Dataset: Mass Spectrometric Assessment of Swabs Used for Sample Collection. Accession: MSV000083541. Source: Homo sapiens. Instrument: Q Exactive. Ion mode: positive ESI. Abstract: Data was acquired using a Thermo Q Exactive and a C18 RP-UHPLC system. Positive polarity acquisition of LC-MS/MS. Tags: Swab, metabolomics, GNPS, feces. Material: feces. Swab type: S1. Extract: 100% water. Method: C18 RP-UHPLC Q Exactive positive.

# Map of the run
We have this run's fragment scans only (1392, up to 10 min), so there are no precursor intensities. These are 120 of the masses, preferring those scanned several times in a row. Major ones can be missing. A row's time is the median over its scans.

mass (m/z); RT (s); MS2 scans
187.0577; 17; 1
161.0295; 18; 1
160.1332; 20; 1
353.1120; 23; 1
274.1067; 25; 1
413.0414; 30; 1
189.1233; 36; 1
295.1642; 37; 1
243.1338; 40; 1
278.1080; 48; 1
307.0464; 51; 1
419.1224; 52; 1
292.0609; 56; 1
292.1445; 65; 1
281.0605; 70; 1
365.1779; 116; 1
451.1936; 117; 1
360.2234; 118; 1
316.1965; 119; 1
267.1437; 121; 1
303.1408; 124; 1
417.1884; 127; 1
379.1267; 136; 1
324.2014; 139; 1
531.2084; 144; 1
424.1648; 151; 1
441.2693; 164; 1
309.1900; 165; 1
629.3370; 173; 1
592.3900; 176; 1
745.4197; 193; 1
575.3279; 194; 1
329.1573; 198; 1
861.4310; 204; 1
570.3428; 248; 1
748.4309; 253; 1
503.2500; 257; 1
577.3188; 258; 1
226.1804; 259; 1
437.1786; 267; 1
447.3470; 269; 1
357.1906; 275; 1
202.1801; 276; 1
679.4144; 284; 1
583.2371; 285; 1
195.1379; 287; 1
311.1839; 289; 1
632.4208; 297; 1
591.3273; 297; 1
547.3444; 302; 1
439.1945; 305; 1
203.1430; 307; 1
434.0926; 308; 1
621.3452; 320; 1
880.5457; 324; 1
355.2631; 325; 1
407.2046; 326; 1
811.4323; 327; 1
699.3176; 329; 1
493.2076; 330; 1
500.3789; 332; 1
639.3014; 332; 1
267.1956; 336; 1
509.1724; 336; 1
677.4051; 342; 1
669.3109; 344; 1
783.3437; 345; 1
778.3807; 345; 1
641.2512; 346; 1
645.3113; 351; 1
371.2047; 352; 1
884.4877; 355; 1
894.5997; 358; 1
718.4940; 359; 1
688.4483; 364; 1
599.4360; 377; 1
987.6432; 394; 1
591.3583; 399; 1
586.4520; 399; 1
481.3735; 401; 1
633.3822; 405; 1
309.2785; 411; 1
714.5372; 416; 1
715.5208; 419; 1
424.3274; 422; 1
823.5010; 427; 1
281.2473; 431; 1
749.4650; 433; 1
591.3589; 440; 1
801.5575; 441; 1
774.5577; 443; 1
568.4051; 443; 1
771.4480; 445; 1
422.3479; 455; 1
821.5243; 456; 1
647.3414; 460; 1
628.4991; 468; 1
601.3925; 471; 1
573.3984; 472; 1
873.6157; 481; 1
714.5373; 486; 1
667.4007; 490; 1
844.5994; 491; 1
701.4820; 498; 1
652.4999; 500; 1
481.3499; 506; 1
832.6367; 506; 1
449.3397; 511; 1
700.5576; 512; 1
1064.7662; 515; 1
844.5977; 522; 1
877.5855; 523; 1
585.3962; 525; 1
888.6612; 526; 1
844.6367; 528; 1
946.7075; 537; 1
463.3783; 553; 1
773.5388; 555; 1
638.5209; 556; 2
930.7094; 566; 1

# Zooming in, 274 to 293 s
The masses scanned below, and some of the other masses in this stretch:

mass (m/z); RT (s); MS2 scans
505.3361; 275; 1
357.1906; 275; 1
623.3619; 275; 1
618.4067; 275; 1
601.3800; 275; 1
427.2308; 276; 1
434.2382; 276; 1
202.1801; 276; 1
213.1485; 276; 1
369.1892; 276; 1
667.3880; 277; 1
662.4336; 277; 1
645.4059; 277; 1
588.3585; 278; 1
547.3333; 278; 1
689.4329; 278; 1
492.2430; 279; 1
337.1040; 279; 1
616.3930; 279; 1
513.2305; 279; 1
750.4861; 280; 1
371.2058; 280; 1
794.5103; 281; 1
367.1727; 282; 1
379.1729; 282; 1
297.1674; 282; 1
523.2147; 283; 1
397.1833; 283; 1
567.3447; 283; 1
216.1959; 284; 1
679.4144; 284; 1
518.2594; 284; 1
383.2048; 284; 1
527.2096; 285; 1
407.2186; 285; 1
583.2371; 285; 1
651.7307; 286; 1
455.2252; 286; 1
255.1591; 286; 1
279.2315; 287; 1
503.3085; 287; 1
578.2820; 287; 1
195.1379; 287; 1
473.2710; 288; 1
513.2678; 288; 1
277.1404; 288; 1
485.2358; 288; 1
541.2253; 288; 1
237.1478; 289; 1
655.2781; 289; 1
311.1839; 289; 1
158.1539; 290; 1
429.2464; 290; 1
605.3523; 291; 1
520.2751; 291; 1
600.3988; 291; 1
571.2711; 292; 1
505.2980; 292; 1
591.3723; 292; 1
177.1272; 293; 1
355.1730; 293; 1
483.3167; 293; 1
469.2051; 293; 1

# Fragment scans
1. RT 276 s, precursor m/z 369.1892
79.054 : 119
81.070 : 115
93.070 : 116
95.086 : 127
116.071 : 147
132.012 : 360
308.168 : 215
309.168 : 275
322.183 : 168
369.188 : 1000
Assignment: Likely formula C17H30O7 ([M+Na]+, ion C17H30NaO7+). Estimated probability 0.73.
Annotated peaks:
79.054: C6H7+
81.070: C6H9+
93.070: C7H9+
95.086: C7H11+
309.168: C15H26NaO5+ (loss of C2H4O2)
369.188: C17H30NaO7+ (precursor)

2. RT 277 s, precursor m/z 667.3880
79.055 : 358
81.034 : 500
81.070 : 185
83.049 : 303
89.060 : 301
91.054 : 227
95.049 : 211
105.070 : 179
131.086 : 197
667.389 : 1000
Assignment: [M+Na]+ of C30H60O14; best candidate, uncertain: CCCCCC(=O)OCCOCCOCCOCCOCCOCCOCCOCCOCCOCCOCCOCCO. This ion alone may not settle the call. Estimated probability 0.56.
Annotated peaks:
79.055: C6H7+
81.034: C5H5O+
81.070: C6H9+
83.049: C5H7O+
89.060: C4H9O2+
91.054: C7H7+
95.049: C6H7O+
105.070: C8H9+
131.086: C10H11+
667.389: C30H60NaO14+ (precursor)

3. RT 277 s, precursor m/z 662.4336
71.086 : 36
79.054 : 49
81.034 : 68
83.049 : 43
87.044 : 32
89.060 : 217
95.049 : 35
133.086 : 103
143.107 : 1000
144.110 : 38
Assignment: Elutes with scan 2, and the two masses fit one molecule, C30H60O14, as [M+Na]+ there and [M+NH4]+ here. [M+NH4]+ of C30H60O14, probably CCCCCC(=O)OCCOCCOCCOCCOCCOCCOCCOCCOCCOCCOCCOCCO. Estimated probability 0.72. Likely class: Fatty Acyls.
Annotated peaks:
79.054: C6H7+
81.034: C5H5O+
83.049: C5H7O+
89.060: C4H9O2+ from *CCOCCO
143.107: C8H15O2+ from *CCOC(=O)CCCCC
Possible structures for C30H60O14 [M+NH4]+ (probability):
CCCCCC(=O)OCCOCCOCCOCCOCCOCCOCCOCCOCCOCCOCCOCCO (0.72)
not listed (0.28)

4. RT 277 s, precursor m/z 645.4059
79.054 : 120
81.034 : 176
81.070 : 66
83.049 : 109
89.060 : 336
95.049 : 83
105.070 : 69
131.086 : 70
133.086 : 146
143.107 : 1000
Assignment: Comes out with scan 3, and together they fit one molecule, C30H60O14, as [M+NH4]+ there and [M+H]+ here. So this ion is probably C30H61O14+.
Annotated peaks:
79.054: C6H7+
81.034: C5H5O+
81.070: C6H9+
83.049: C5H7O+
89.060: C4H9O2+
95.049: C6H7O+
105.070: C8H9+
131.086: C10H11+
143.107: C8H15O2+
Possible structures for C30H60O14 [M+H]+ (probability):
CCCCCC(=O)OCCOCCOCCOCCOCCOCCOCCOCCOCCOCCOCCOCCO (0.43)
not listed (0.57)

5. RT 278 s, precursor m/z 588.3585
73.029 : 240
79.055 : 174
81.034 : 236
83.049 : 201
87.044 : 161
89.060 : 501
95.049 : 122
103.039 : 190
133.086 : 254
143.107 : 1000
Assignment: [M+NH4]+ of C26H50O13; a weak lead is CCCCCC(=O)OCCOCCOCCOCCOCCOCCOCCOCCOCCOCC(=O)O or something close to it. Estimated probability 0.50.
Annotated peaks:
73.029: C3H5O2+
79.055: C6H7+
81.034: C5H5O+
83.049: C5H7O+
87.044: C4H7O2+
89.060: C4H9O2+
95.049: C6H7O+
103.039: C4H7O3+
143.107: C8H15O2+
Possible structures for C26H50O13 [M+NH4]+ (probability):
CCCCCC(=O)OCCOCCOCCOCCOCCOCCOCCOCCOCCOCC(=O)O (0.29)
not listed (0.71)

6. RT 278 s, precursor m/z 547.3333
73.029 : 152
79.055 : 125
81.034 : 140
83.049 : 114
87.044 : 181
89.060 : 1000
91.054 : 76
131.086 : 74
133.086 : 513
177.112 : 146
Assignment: [M+H]+ of C24H50O13, probably dodecaethylene glycol, OCCOCCOCCOCCOCCOCCOCCOCCOCCOCCOCCOCCO. Estimated probability 0.83.
Annotated peaks:
73.029: C3H5O2+
79.055: C6H7+
81.034: C5H5O+
83.049: C5H7O+
87.044: C4H7O2+
89.060: C4H9O2+ from *CCOCCO
91.054: C7H7+
131.086: C10H11+
Possible structures for C24H50O13 [M+H]+ (probability):
dodecaethylene glycol, OCCOCCOCCOCCOCCOCCOCCOCCOCCOCCOCCOCCO (0.83)
not listed (0.17)

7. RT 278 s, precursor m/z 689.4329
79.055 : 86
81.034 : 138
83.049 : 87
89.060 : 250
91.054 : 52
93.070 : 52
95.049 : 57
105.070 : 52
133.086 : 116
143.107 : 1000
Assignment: Ion formula probably C32H65O15+. This spectrum alone may not be enough to confirm it. Estimated probability 0.67.
Annotated peaks:
79.055: C6H7+
81.034: C5H5O+
83.049: C5H7O+
89.060: C4H9O2+
91.054: C7H7+
93.070: C7H9+
95.049: C6H7O+
105.070: C8H9+
143.107: C8H15O2+
Possible structures for C32H64O15 [M+H]+ (probability):
C=CCOCCOCCOCCOCCOCCOCCOCCOCCOCCOCCOCCOCCOCCOCCOC (0.27)
not listed (0.73)

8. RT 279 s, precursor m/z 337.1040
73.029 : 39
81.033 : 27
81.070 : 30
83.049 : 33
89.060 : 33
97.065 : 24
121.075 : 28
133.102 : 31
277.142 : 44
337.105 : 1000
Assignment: Ion formula probably C18H18NaO5+. A better scan would help confirm this. Estimated probability 0.71.
Annotated peaks:
73.029: C3H5O2+
81.033: C5H5O+
81.070: C6H9+
83.049: C5H7O+
97.065: C6H9O+
337.105: C18H18NaO5+ (precursor)

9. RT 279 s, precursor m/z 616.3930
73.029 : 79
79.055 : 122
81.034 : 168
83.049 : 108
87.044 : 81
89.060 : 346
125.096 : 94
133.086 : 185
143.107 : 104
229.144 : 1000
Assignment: Likely formula C28H54O13 ([M+NH4]+, ion C28H58NO13+). Estimated probability 0.77.
Annotated peaks:
73.029: C3H5O2+
79.055: C6H7+
81.034: C5H5O+
83.049: C5H7O+
87.044: C4H7O2+
89.060: C4H9O2+
125.096: C8H13O+
143.107: C8H15O2+
229.144: C12H21O4+

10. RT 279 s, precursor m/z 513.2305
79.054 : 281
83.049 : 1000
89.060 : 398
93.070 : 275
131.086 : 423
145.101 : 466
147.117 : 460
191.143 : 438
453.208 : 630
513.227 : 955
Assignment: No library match. Ranked ion formulas (unconfirmed): C29H37O6S+ 0.25. Fragments with one fitting formula: 147.117 C11H15+, 145.101 C11H13+, 131.086 C10H11+, 93.070 C7H9+, 89.060 C4H9O2+, 83.049 C5H7O+, 79.054 C6H7+.

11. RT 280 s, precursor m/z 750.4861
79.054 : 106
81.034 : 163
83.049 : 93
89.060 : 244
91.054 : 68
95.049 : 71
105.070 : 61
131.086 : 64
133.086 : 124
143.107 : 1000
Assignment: Likely formula C34H68O16 ([M+NH4]+, ion C34H72NO16+). Estimated probability 0.82.
Annotated peaks:
79.054: C6H7+
81.034: C5H5O+
83.049: C5H7O+
89.060: C4H9O2+
91.054: C7H7+
95.049: C6H7O+
105.070: C8H9+
131.086: C10H11+
143.107: C8H15O2+
Possible structures for C34H68O16 [M+NH4]+ (probability):
CCCCCC(=O)OCCOCCOCCOCCOCCOCCOCCOCCOCCOCCOCCOCCOCCOCCO (in silico) (0.20)
not listed (0.80)

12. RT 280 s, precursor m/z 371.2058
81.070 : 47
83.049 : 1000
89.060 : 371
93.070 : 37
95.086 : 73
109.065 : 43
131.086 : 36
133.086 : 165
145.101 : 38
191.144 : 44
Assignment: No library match. Ranked ion formulas (unconfirmed): C19H31O7+ 0.86. If C19H31O7+: assigned product ions: 191.144 C13H19O+, 109.065 C7H9O+, 95.086 C7H11+, 89.060 C4H9O2+, 83.049 C5H7O+, 81.070 C6H9+.

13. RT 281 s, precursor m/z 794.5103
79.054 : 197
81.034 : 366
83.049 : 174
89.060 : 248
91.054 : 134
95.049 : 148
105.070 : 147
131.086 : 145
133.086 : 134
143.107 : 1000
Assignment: Ion formula probably C36H76NO17+. Estimated probability 0.60.
Annotated peaks:
79.054: C6H7+
81.034: C5H5O+
83.049: C5H7O+
89.060: C4H9O2+
91.054: C7H7+
95.049: C6H7O+
105.070: C8H9+
131.086: C10H11+
143.107: C8H15O2+
Possible structures for C36H72O17 [M+NH4]+ (probability):
CCCCCC(=O)OCCOCCOCCOCCOCCOCCOCCOCCOCCOCCOCCOCCOCCOCCOCCO (in silico) (0.13)
not listed (0.87)

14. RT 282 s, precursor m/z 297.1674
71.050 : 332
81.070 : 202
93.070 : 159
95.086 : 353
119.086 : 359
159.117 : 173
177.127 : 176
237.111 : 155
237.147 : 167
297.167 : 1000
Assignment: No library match. Ranked ion formulas (unconfirmed): C14H26NaO5+ 0.14. Neutral losses: C2H4O2 to 237.147. Fragments with one fitting formula: 159.117 C12H15+, 119.086 C9H11+, 95.086 C7H11+, 93.070 C7H9+, 81.070 C6H9+, 71.050 C4H7O+.

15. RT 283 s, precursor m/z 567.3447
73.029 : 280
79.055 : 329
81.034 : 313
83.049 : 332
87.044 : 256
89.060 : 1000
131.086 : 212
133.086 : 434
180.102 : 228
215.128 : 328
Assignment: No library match. No confident formula. Fragments with one fitting formula: 131.086 C10H11+, 89.060 C4H9O2+, 87.044 C4H7O2+, 83.049 C5H7O+, 81.034 C5H5O+, 79.055 C6H7+, 73.029 C3H5O2+.

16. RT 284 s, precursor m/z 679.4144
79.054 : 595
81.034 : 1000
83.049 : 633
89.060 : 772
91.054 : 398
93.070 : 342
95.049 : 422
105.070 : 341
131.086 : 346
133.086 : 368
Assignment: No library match. No confident formula. Fragments with one fitting formula: 131.086 C10H11+, 105.070 C8H9+, 95.049 C6H7O+, 93.070 C7H9+, 91.054 C7H7+, 89.060 C4H9O2+, 83.049 C5H7O+, 81.034 C5H5O+, 79.054 C6H7+.

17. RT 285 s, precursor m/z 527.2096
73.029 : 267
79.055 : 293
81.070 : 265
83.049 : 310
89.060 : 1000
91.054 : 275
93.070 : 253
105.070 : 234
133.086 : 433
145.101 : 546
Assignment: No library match. Ranked ion formulas (unconfirmed): C29H35O7S+ 0.63; C23H36NaO12+ 0.29. If C29H35O7S+: assigned product ions: 145.101 C11H13+, 105.070 C8H9+, 93.070 C7H9+, 91.054 C7H7+, 83.049 C5H7O+, 81.070 C6H9+, 79.055 C6H7+, 73.029 C3H5O2+.

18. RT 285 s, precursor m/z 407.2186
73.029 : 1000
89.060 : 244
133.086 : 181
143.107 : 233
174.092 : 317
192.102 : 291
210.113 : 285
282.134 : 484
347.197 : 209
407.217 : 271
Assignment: Ion formula probably C21H31N2O6+. Estimated probability 0.65.
Annotated peaks:
73.029: C3H5O2+
143.107: C8H15O2+
174.092: C11H12NO+
192.102: C11H14NO2+
210.113: C11H16NO3+ (loss of C10H15NO3)
282.134: C14H20NO5+ (loss of C7H11NO)
347.197: C19H27N2O4+ (loss of C2H4O2)
407.217: C21H31N2O6+ (precursor)

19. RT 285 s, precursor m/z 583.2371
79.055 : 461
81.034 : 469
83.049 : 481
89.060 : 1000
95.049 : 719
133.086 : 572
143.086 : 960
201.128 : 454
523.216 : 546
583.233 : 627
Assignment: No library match. Ranked ion formulas (unconfirmed): C26H40NaO13+ 0.16; C32H39O8S+ 0.08. Neutral losses: C2H4O2 to 523.216. Fragments with one fitting formula: 143.086 C11H11+, 95.049 C6H7O+, 89.060 C4H9O2+, 83.049 C5H7O+, 81.034 C5H5O+, 79.055 C6H7+.

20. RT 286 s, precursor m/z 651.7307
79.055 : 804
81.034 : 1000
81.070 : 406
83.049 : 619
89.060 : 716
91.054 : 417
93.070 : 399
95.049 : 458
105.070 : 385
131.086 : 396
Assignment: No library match. No confident formula. Fragments with one fitting formula: 131.086 C10H11+, 105.070 C8H9+, 95.049 C6H7O+, 93.070 C7H9+, 91.054 C7H7+, 89.060 C4H9O2+, 83.049 C5H7O+, 81.070 C6H9+, 81.034 C5H5O+, 79.055 C6H7+.

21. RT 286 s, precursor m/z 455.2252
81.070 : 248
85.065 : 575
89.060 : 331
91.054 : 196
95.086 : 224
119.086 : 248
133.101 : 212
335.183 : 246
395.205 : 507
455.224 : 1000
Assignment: Likely formula C21H36O9 ([M+Na]+, ion C21H36NaO9+). Estimated probability 0.76.
Annotated peaks:
81.070: C6H9+
85.065: C5H9O+
89.060: C4H9O2+
91.054: C7H7+
95.086: C7H11+
119.086: C9H11+
335.183: C17H28NaO5+ (loss of C4H8O4)
395.205: C19H32NaO7+ (loss of C2H4O2)
455.224: C21H36NaO9+ (precursor)

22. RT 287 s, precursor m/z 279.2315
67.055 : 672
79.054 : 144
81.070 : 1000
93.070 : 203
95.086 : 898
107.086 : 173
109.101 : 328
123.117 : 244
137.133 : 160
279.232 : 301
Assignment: The ion is C18H31O2+. Estimated probability 1.00. Likely class: Fatty Acyls.
Annotated peaks:
67.055: C5H7+
79.054: C6H7+
81.070: C6H9+ (loss of C12H22O2)
93.070: C7H9+ (loss of C11H22O2)
95.086: C7H11+ (loss of C11H20O2)
107.086: C8H11+ (loss of C10H20O2)
109.101: C8H13+ (loss of C10H18O2)
123.117: C9H15+ (loss of C9H16O2)
137.133: C10H17+ (loss of C8H14O2)
279.232: C18H31O2+ (precursor)

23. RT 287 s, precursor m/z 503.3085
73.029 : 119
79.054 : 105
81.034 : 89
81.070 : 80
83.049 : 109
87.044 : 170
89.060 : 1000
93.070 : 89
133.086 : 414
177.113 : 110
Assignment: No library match. No confident formula. Fragments with one fitting formula: 93.070 C7H9+, 89.060 C4H9O2+, 87.044 C4H7O2+, 83.049 C5H7O+, 81.070 C6H9+, 81.034 C5H5O+, 79.054 C6H7+, 73.029 C3H5O2+.

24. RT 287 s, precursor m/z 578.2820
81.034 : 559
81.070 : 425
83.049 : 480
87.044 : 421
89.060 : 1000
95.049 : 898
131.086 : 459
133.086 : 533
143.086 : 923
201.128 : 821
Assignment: Likely formula C26H40O13 ([M+NH4]+, ion C26H44NO13+). Estimated probability 0.97.
Annotated peaks:
81.034: C5H5O+
81.070: C6H9+
83.049: C5H7O+
87.044: C4H7O2+
89.060: C4H9O2+
95.049: C6H7O+
131.086: C10H11+
143.086: C11H11+
201.128: C14H17O+

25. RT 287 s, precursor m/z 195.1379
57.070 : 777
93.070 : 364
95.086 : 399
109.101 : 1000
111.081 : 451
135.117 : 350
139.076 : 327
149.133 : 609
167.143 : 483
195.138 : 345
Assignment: The ion is C12H19O2+. Estimated probability 1.00.
Annotated peaks:
57.070: C4H9+ (loss of C8H10O2)
93.070: C7H9+ (loss of C5H10O2)
95.086: C7H11+ (loss of C5H8O2)
109.101: C8H13+ (loss of C4H6O2)
111.081: C7H11O+ (loss of C5H8O)
135.117: C10H15+ (loss of C2H4O2)
139.076: C8H11O2+ (loss of C4H8)
149.133: C11H17+ (loss of CH2O2)
167.143: C11H19O+ (loss of CO)
195.138: C12H19O2+ (precursor)

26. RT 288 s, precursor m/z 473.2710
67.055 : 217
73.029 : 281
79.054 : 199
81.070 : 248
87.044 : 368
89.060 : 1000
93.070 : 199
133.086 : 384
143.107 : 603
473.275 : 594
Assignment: Ion formula probably C22H42NaO9+. This ion alone may not settle the call. Estimated probability 0.55.
Annotated peaks:
67.055: C5H7+
73.029: C3H5O2+
79.054: C6H7+
81.070: C6H9+
87.044: C4H7O2+
89.060: C4H9O2+
93.070: C7H9+
143.107: C8H15O2+
473.275: C22H42NaO9+ (precursor)

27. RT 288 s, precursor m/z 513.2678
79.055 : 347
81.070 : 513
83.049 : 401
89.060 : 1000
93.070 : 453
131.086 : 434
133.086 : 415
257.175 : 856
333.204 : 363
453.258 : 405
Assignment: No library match. Ranked ion formulas (unconfirmed): C24H42NaO10+ 0.08. Neutral losses: C6H12O6 to 333.204. Fragments with one fitting formula: 131.086 C10H11+, 93.070 C7H9+, 89.060 C4H9O2+, 83.049 C5H7O+, 81.070 C6H9+, 79.055 C6H7+.

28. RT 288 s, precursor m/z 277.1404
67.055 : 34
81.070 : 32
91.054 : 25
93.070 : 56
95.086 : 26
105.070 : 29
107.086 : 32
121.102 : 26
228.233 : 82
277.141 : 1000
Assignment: Likely formula C14H22O4 ([M+Na]+, ion C14H22NaO4+). A better scan would help confirm this. Estimated probability 0.83.
Annotated peaks:
67.055: C5H7+
81.070: C6H9+ (loss of C8H13NaO4)
91.054: C7H7+ (loss of C7H15NaO4)
93.070: C7H9+ (loss of C7H13NaO4)
95.086: C7H11+ (loss of C7H11NaO4)
105.070: C8H9+ (loss of C6H13NaO4)
107.086: C8H11+ (loss of C6H11NaO4)
121.102: C9H13+ (loss of C5H9NaO4)
277.141: C14H22NaO4+ (precursor)

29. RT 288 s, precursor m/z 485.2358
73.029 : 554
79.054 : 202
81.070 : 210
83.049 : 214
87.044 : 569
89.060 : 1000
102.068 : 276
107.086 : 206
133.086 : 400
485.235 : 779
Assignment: Ion formula probably C22H38NaO10+. This ion alone may not settle the call. Estimated probability 0.74.
Annotated peaks:
73.029: C3H5O2+
79.054: C6H7+
81.070: C6H9+
83.049: C5H7O+
87.044: C4H7O2+
89.060: C4H9O2+
107.086: C8H11+
485.235: C22H38NaO10+ (precursor)

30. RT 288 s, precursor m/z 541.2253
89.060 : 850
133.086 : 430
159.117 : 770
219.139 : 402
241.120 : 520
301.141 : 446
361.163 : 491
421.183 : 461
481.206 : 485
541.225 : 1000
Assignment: Ion formula probably C24H38NaO12+. Estimated probability 0.52.
Annotated peaks:
89.060: C4H9O2+
159.117: C12H15+
219.139: C14H19O2+
241.120: C14H18NaO2+
301.141: C16H22NaO4+
361.163: C18H26NaO6+ (loss of C6H12O6)
421.183: C20H30NaO8+ (loss of C4H8O4)
481.206: C22H34NaO10+ (loss of C2H4O2)
541.225: C24H38NaO12+ (precursor)

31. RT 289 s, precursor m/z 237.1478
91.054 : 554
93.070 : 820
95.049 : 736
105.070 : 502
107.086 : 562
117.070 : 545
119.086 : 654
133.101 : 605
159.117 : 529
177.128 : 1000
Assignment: Likely formula C14H20O3 ([M+H]+, ion C14H21O3+). Estimated probability 0.80.
Annotated peaks:
91.054: C7H7+ (loss of C7H14O3)
93.070: C7H9+ (loss of C7H12O3)
95.049: C6H7O+ (loss of C8H14O2)
105.070: C8H9+ (loss of C6H12O3)
107.086: C8H11+ (loss of C6H10O3)
117.070: C9H9+ (loss of C5H12O3)
119.086: C9H11+ (loss of C5H10O3)
159.117: C12H15+ (loss of C2H6O3)
177.128: C12H17O+ (loss of C2H4O2)

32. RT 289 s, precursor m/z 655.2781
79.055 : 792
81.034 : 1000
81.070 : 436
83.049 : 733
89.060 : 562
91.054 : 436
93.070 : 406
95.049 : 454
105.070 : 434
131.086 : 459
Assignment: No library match. Ranked ion formulas (unconfirmed): C28H47O17+ 0.43. Fragments with one fitting formula: 131.086 C10H11+, 105.070 C8H9+, 95.049 C6H7O+, 93.070 C7H9+, 91.054 C7H7+, 89.060 C4H9O2+, 83.049 C5H7O+, 81.070 C6H9+, 81.034 C5H5O+, 79.055 C6H7+.

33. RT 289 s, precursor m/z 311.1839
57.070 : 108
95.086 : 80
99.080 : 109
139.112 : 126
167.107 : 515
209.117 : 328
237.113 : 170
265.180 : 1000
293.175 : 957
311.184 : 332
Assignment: Ion formula probably C17H27O5+. A better scan would help confirm this. Estimated probability 0.75.
Annotated peaks:
57.070: C4H9+
95.086: C7H11+
99.080: C6H11O+
139.112: C9H15O+ (loss of C8H12O4)
167.107: C10H15O2+ (loss of C7H12O3)
209.117: C12H17O3+ (loss of C5H10O2)
237.113: C13H17O4+ (loss of C4H10O)
265.180: C16H25O3+ (loss of CH2O2)
293.175: C17H25O4+ (loss of H2O)
311.184: C17H27O5+ (precursor)

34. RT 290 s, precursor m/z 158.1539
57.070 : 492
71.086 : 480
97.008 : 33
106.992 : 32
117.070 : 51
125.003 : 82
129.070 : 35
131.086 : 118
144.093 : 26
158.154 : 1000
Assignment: The ion is C9H20NO+. Estimated probability 0.99.
Annotated peaks:
57.070: C4H9+ (loss of C5H11NO)
71.086: C5H11+ (loss of C4H9NO)
158.154: C9H20NO+ (precursor)

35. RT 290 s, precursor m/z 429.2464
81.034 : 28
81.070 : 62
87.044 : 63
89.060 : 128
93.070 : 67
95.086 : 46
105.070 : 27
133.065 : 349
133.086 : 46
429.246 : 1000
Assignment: Ion formula probably C22H37O8+. A better scan would help confirm this. Estimated probability 0.74.
Annotated peaks:
81.034: C5H5O+
81.070: C6H9+
87.044: C4H7O2+
89.060: C4H9O2+
93.070: C7H9+
95.086: C7H11+
105.070: C8H9+
133.065: C9H9O+
429.246: C22H37O8+ (precursor)

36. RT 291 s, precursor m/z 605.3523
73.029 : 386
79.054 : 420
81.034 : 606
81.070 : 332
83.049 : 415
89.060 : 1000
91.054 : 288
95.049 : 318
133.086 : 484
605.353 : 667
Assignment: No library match. Ranked ion formulas (unconfirmed): C30H53O12+ 0.64. Top candidate: [M+H]+ of C30H52O12. If C30H53O12+: fragment formulas: 95.049 C6H7O+, 91.054 C7H7+, 89.060 C4H9O2+, 83.049 C5H7O+, 81.070 C6H9+, 81.034 C5H5O+, 79.054 C6H7+, 73.029 C3H5O2+.

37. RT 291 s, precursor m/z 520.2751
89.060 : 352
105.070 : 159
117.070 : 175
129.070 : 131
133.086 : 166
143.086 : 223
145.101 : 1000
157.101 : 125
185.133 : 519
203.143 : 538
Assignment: Likely formula C24H38O11 ([M+NH4]+, ion C24H42NO11+). Estimated probability 0.93.
Annotated peaks:
89.060: C4H9O2+
105.070: C8H9+
117.070: C9H9+
129.070: C10H9+
143.086: C11H11+
145.101: C11H13+
157.101: C12H13+
185.133: C14H17+
203.143: C14H19O+

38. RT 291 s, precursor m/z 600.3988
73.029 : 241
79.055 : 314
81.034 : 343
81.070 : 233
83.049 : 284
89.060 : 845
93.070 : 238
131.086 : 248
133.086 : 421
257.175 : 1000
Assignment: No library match. Ranked ion formulas (unconfirmed): C30H60NNaO7P+ 0.14. Fragments with one fitting formula: 131.086 C10H11+, 93.070 C7H9+, 89.060 C4H9O2+, 83.049 C5H7O+, 81.070 C6H9+, 81.034 C5H5O+, 79.055 C6H7+, 73.029 C3H5O2+.

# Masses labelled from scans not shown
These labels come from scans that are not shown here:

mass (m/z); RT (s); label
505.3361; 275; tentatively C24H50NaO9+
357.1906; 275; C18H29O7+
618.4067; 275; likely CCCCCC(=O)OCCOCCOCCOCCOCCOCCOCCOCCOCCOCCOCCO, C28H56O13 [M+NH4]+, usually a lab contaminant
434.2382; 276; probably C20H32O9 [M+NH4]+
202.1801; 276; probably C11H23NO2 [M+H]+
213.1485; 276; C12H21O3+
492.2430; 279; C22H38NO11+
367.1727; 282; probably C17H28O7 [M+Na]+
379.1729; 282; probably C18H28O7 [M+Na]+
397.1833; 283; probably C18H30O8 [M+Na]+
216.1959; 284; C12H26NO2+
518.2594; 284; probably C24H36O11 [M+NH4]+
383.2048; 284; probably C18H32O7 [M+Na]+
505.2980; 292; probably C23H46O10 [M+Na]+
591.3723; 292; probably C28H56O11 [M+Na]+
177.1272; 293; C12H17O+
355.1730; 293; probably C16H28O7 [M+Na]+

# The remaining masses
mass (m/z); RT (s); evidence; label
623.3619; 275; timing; probably [M+Na]+ of the molecule that gives 618.4067 (likely CCCCCC(=O)OCCOCCOCCOCCOCCOCCOCCOCCOCCOCCOCCO), usually a lab contaminant
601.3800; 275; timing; probably [M+H]+ of the molecule that gives 618.4067 (likely CCCCCC(=O)OCCOCCOCCOCCOCCOCCOCCOCCOCCOCCOCCO), usually a lab contaminant
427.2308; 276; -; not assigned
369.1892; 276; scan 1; probably C17H30O7 [M+Na]+
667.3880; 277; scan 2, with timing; probably [M+Na]+ of the molecule that gives 662.4336 (C30H60O14), usually a lab contaminant
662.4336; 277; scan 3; likely CCCCCC(=O)OCCOCCOCCOCCOCCOCCOCCOCCOCCOCCOCCOCCO, C30H60O14 [M+NH4]+, usually a lab contaminant
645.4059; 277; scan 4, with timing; probably [M+H]+ of the molecule that gives 662.4336 (C30H60O14), usually a lab contaminant
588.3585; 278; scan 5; tentatively CCCCCC(=O)OCCOCCOCCOCCOCCOCCOCCOCCOCCOCC(=O)O or an isomer, C26H50O13 [M+NH4]+, usually a lab contaminant
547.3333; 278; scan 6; likely dodecaethylene glycol, C24H50O13 [M+H]+, usually a lab contaminant
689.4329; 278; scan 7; tentatively C32H65O15+
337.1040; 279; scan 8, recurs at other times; tentatively C18H18NaO5+ (perhaps background, or a peak's tail)
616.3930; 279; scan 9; probably C28H54O13 [M+NH4]+
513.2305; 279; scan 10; not assigned
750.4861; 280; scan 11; probably C34H68O16 [M+NH4]+
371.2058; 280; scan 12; not assigned
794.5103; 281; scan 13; tentatively C36H76NO17+
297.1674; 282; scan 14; not assigned
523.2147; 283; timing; probably [M+Na]+ of the molecule that gives 518.2594 (C24H36O11)
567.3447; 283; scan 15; not assigned
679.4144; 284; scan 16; not assigned
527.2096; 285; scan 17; not assigned
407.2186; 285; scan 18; tentatively C21H31N2O6+
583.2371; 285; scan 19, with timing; probably [M+Na]+ of the molecule that gives 578.2820 (C26H40O13)
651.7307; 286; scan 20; not assigned
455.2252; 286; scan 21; probably C21H36O9 [M+Na]+
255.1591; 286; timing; probably [M+H]+ of the molecule that gives 277.1404 (C14H22O4)
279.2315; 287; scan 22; C18H31O2+
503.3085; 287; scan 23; not assigned
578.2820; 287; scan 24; probably C26H40O13 [M+NH4]+
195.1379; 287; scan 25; C12H19O2+
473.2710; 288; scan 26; tentatively C22H42NaO9+
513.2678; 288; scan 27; not assigned
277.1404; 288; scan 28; probably C14H22O4 [M+Na]+
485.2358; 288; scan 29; tentatively C22H38NaO10+
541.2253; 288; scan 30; tentatively C24H38NaO12+
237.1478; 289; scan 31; probably C14H20O3 [M+H]+
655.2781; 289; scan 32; not assigned
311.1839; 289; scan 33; tentatively C17H27O5+
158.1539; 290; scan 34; C9H20NO+
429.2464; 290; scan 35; tentatively C22H37O8+
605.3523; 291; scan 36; not assigned
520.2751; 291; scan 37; probably C24H38O11 [M+NH4]+
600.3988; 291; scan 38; not assigned
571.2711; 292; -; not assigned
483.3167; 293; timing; probably [M+H]+ of the molecule that gives 505.2980 (C23H46O10)
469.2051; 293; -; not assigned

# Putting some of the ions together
- At 275 s, 3 masses probably come from one molecule, likely CCCCCC(=O)OCCOCCOCCOCCOCCOCCOCCOCCOCCOCCOCCO (C28H56O13), usually a lab contaminant: 618.4067 [M+NH4]+, 601.3800 [M+H]+ and 623.3619 [M+Na]+.
- At 277 s, 3 masses probably come from one molecule, likely CCCCCC(=O)OCCOCCOCCOCCOCCOCCOCCOCCOCCOCCOCCOCCO (C30H60O14), usually a lab contaminant: 662.4336 [M+NH4]+, 645.4059 [M+H]+ and 667.3880 [M+Na]+.
- At 284 s, 2 masses probably come from one molecule, C24H36O11: 518.2594 [M+NH4]+ and 523.2147 [M+Na]+.
- At 287 s, 2 masses probably come from one molecule, C26H40O13: 578.2820 [M+NH4]+ and 583.2371 [M+Na]+.
- At 288 s, 2 masses probably come from one molecule, C14H22O4: 277.1404 [M+Na]+ and 255.1591 [M+H]+.
- At 292 s, 2 masses probably come from one molecule, C23H46O10: 505.2980 [M+Na]+ and 483.3167 [M+H]+.